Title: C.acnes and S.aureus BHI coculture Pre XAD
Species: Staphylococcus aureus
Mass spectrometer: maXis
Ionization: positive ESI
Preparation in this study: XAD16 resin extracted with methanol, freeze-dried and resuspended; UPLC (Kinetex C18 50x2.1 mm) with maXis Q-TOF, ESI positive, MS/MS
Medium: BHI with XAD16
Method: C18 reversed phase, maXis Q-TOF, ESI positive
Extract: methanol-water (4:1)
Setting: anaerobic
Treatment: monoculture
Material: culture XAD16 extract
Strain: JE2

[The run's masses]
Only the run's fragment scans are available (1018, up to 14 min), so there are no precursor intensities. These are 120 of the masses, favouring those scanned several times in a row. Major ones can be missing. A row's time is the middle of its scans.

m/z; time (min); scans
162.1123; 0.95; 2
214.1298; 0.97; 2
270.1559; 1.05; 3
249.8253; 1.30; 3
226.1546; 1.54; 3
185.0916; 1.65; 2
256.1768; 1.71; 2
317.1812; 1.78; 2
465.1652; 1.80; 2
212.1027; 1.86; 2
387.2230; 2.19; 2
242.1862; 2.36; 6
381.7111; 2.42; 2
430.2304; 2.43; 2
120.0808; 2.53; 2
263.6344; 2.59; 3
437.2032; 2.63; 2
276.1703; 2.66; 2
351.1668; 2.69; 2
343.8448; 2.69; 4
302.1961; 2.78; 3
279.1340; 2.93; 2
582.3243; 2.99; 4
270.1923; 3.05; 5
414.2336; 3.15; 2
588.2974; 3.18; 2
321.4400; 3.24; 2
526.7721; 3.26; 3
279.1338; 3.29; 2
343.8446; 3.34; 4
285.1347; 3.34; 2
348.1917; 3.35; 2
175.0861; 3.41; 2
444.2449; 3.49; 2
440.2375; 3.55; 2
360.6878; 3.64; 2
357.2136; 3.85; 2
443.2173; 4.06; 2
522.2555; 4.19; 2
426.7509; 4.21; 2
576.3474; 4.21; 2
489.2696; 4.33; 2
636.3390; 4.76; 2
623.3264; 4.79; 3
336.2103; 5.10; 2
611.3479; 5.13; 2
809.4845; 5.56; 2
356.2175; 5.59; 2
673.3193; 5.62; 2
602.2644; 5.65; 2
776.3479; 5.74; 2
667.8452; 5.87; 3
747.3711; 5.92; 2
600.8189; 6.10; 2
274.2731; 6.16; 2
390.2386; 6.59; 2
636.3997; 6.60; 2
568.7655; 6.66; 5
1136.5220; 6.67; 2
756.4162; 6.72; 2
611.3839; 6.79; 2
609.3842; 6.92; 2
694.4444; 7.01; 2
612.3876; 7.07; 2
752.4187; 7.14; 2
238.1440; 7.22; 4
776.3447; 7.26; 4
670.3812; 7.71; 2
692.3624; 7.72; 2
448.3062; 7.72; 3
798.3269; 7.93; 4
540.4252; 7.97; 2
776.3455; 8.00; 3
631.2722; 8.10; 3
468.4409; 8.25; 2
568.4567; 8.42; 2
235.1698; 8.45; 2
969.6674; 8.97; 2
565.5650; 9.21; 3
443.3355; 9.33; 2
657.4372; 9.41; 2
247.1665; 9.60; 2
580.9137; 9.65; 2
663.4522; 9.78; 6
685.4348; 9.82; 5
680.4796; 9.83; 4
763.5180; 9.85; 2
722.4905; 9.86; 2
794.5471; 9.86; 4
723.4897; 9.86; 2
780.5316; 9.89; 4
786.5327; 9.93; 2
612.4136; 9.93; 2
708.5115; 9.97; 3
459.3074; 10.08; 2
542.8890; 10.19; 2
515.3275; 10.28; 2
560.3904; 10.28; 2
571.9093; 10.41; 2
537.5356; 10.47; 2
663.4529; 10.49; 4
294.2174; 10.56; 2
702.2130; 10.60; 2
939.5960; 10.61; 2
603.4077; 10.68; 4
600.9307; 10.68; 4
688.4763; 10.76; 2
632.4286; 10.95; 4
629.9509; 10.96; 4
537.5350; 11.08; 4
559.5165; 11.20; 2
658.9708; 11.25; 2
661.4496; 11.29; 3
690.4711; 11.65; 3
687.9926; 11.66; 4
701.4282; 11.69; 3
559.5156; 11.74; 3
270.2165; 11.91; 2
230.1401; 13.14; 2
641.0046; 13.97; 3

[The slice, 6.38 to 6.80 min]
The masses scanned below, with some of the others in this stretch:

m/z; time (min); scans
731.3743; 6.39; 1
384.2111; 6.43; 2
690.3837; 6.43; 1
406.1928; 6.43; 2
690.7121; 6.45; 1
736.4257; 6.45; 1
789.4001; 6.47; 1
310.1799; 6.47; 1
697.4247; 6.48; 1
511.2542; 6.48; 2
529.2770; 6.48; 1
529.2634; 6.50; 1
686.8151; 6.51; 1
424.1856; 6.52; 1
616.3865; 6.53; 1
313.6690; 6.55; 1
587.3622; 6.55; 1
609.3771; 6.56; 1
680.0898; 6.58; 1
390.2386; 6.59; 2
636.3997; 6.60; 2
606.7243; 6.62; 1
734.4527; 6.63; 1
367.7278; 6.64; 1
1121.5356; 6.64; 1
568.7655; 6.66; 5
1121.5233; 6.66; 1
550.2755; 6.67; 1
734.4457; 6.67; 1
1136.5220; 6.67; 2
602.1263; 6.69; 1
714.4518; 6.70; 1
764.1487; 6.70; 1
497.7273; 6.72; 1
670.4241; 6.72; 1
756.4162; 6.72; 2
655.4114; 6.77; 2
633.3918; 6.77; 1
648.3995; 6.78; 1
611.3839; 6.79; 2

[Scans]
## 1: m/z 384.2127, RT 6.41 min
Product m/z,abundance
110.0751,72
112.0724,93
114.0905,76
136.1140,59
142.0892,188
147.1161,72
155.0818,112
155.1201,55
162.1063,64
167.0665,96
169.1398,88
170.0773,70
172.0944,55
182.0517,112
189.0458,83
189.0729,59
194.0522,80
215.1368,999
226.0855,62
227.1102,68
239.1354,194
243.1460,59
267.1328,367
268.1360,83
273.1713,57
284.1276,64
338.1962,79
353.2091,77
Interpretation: Tentative composition C18H30N3O6+. This scan alone may not settle the call.

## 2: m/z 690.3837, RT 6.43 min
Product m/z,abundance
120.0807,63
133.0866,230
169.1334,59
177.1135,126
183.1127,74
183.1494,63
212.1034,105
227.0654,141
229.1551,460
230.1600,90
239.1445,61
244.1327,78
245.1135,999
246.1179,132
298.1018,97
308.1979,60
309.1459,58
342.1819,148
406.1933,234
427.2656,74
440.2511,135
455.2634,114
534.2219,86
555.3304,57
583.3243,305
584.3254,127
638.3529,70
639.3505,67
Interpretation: Fragments with one fitting formula: 169.1334 C9H17N2O+, 120.0807 C8H10N+. Formula: undetermined. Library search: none.

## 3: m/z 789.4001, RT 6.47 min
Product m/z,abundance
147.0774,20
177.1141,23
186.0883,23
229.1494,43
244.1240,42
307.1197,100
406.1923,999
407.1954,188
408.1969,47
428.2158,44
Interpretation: Tentative composition C36H58N6NaO12+.
Annotated peaks: 244.1240 C5H18N5O6+

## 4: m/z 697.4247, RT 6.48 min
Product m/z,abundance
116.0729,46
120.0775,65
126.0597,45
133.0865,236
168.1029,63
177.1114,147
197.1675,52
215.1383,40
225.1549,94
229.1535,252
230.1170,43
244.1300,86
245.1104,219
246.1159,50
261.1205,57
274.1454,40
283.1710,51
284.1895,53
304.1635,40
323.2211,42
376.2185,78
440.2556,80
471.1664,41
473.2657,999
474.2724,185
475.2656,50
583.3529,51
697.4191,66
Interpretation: Ion C37H57N6O7+, likely [M+H]+ of C37H56N6O7; structure open. This scan alone may not settle the call.
Annotated peaks: 697.4191 C37H57N6O7+ (precursor); 475.2656 C23H35N6O5+; 376.2185 C15H30N5O6+; 283.1710 C8H23N6O5+; 245.1104 C8H15N5O4+•; 230.1170 C14H16NO2+; 229.1535 C11H21N2O3+; 225.1549 C7H21N4O4+; 215.1383 C10H19N2O3+

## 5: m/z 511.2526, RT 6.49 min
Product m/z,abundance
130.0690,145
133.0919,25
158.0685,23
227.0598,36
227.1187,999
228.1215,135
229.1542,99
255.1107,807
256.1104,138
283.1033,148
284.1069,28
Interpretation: Ion C27H35N4O6+, likely [M+H]+ of C27H34N4O6; structure open.

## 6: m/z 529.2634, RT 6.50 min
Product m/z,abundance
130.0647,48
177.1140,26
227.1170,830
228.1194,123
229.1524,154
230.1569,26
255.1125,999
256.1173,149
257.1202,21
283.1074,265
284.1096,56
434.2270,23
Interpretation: Tentative composition C27H37N4O7+. This ion alone may not settle the call.
Annotated peaks: 283.1074 C16H15N2O3+; 255.1125 C15H15N2O2+; 227.1170 C14H15N2O+; 130.0647 C9H8N+

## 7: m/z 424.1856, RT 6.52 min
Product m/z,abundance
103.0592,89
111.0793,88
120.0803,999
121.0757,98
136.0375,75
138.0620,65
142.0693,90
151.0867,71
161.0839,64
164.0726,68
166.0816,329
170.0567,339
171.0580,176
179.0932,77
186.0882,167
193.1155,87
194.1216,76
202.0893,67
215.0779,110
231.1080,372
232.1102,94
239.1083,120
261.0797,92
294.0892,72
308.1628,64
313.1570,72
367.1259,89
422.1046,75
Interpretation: Ion C23H26N3O5+, likely [M+H]+ of C23H25N3O5; structure open.
Annotated peaks: 308.1628 C20H22NO2+; 215.0779 C9H13NO5+•; 170.0567 C8H10O4+•; 166.0816 C4H12N3O4+; 151.0867 C8H11N2O+; 121.0757 C7H9N2+; 120.0803 C8H10N+; 111.0793 C7H11O+

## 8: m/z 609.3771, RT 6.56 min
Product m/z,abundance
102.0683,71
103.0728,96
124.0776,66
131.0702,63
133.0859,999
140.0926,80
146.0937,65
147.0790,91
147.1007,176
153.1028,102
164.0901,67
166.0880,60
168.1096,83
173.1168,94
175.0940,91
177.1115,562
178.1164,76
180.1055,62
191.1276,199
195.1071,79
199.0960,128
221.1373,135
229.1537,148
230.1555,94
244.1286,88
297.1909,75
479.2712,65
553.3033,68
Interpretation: Fragments with one fitting formula: 173.1168 C9H17O3+, 140.0926 C5H10N5+, 133.0859 C6H13O3+, 131.0702 C6H11O3+. Formula: undetermined. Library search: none.

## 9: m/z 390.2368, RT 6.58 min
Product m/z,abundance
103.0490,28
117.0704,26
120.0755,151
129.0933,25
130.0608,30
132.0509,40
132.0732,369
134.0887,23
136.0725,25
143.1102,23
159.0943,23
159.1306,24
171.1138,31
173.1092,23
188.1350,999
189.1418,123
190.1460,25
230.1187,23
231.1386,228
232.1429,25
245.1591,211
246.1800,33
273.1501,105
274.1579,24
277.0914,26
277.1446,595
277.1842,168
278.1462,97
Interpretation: Tentative composition C21H32N3O4+. This scan alone may not settle the call. Much of the strong signal is not assigned to this ion.

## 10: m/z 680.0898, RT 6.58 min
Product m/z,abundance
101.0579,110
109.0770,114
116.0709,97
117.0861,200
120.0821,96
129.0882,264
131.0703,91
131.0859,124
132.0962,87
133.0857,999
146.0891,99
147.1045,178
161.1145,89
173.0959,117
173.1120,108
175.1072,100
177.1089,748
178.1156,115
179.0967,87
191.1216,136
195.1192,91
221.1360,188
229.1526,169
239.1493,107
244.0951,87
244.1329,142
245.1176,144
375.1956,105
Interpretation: Fragments with one fitting formula: 133.0857 C6H13O3+, 131.0859 C10H11+, 131.0703 C6H11O3+, 116.0709 C5H10NO2+. Formula: undetermined. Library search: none.

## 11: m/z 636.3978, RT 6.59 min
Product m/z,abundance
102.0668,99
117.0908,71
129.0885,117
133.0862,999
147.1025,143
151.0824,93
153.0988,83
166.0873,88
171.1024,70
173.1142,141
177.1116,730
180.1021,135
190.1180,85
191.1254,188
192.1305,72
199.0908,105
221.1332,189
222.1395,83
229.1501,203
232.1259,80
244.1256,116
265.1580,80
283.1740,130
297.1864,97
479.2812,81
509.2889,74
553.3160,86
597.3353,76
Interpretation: Fragments with one fitting formula: 133.0862 C6H13O3+, 117.0908 C6H13O2+. Formula: undetermined. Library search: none.

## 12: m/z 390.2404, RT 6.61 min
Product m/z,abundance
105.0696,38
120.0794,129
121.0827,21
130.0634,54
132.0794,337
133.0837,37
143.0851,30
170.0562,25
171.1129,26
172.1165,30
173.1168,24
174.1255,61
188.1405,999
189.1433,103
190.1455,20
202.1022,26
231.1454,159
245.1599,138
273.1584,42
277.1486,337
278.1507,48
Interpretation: Tentative composition C21H32N3O4+.
Annotated peaks: 273.1584 C16H21N2O2+

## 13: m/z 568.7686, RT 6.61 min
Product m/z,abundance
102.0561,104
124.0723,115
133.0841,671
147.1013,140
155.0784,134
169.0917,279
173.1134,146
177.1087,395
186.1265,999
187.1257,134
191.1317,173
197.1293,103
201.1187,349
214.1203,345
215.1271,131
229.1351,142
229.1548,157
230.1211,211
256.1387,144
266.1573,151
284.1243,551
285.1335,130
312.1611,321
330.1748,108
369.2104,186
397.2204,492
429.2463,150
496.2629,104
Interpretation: Fragments with one fitting formula: 147.1013 C7H15O3+. Formula: undetermined. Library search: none.

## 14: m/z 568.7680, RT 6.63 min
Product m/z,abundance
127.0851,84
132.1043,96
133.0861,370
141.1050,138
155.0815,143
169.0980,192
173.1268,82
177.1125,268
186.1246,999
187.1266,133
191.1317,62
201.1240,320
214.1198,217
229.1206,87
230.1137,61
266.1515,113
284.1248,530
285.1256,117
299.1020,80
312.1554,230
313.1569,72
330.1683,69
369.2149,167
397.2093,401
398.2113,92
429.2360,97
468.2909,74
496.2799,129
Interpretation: Fragments with one fitting formula: 155.0815 C7H11N2O2+, 133.0861 C6H13O3+. Formula: undetermined. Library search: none.

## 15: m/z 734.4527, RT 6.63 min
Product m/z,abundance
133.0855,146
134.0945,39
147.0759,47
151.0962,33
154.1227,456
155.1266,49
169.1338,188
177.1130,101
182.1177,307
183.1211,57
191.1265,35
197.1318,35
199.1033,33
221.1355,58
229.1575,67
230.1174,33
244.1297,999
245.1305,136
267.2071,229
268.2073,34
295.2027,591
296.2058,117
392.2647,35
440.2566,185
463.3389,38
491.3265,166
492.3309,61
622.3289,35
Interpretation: Fragments with one fitting formula: 169.1338 C9H17N2O+, 154.1227 C9H16NO+, 133.0855 C6H13O3+. Formula: undetermined. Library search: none.

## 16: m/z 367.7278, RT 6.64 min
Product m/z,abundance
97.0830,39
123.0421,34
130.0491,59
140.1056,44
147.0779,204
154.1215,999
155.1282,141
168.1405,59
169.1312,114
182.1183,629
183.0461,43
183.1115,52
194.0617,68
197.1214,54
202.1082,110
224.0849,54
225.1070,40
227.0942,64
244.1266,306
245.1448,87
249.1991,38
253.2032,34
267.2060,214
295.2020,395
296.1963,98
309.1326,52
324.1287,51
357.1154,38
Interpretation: Fragments with one fitting formula: 155.1282 C7H15N4+, 130.0491 C5H8NO3+. Formula: undetermined. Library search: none.

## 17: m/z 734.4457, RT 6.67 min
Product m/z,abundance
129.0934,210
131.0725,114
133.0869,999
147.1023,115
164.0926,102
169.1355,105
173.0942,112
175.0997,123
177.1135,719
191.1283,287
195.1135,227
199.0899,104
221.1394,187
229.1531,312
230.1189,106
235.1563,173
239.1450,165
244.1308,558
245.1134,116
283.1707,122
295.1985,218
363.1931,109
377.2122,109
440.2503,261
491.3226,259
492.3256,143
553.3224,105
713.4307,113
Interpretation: Ion C36H60N7O9+, likely [M+H]+ of C36H59N7O9; structure open. This scan alone may not settle the call.
Annotated peaks: 553.3224 C27H45N4O8+; 491.3226 C26H43N4O5+; 440.2503 C20H34N5O6+; 377.2122 C14H29N6O6+; 283.1707 C8H23N6O5+; 244.1308 C11H14N7+; 239.1450 C6H19N6O4+; 235.1563 C14H21NO2+•; 175.0997 C11H13NO+•; 173.0942 C10H11N3+•; 164.0926 C7H10N5+; 131.0725 C9H9N+•

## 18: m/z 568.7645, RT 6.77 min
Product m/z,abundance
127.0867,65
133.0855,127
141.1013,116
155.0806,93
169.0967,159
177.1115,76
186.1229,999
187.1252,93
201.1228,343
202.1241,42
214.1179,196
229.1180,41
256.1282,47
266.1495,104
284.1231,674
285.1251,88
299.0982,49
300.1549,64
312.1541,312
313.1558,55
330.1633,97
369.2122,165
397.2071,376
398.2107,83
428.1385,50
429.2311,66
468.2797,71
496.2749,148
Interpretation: Fragments with one fitting formula: 169.0967 C8H13N2O2+, 133.0855 C6H13O3+, 127.0867 C6H11N2O+. Formula: undetermined. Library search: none.

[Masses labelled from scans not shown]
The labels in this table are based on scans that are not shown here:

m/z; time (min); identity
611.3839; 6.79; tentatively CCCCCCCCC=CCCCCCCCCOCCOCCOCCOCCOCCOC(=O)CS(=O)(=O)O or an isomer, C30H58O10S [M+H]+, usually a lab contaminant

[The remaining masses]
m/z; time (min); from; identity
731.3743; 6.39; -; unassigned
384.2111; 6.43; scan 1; tentatively C18H30N3O6+
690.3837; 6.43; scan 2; unassigned
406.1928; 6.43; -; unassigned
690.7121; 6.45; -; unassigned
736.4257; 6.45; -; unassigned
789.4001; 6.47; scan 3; tentatively C36H58N6NaO12+
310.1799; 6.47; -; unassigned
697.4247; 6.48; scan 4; probably C37H56N6O7 [M+H]+
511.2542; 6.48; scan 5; probably C27H34N4O6 [M+H]+
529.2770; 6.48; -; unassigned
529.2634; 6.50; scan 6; tentatively C27H37N4O7+
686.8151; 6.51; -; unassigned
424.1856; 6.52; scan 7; probably C23H25N3O5 [M+H]+
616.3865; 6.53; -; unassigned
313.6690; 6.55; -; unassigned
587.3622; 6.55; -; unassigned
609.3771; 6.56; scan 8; unassigned
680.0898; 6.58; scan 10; unassigned
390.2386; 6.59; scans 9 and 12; tentatively C21H32N3O4+ (the spectrum may be mixed)
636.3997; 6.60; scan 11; unassigned
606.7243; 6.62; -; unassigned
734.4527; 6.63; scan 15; unassigned
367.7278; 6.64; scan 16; unassigned
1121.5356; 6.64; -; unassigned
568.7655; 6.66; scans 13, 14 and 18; unassigned
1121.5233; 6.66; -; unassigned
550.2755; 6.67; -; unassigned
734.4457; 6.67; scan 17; probably C36H59N7O9 [M+H]+
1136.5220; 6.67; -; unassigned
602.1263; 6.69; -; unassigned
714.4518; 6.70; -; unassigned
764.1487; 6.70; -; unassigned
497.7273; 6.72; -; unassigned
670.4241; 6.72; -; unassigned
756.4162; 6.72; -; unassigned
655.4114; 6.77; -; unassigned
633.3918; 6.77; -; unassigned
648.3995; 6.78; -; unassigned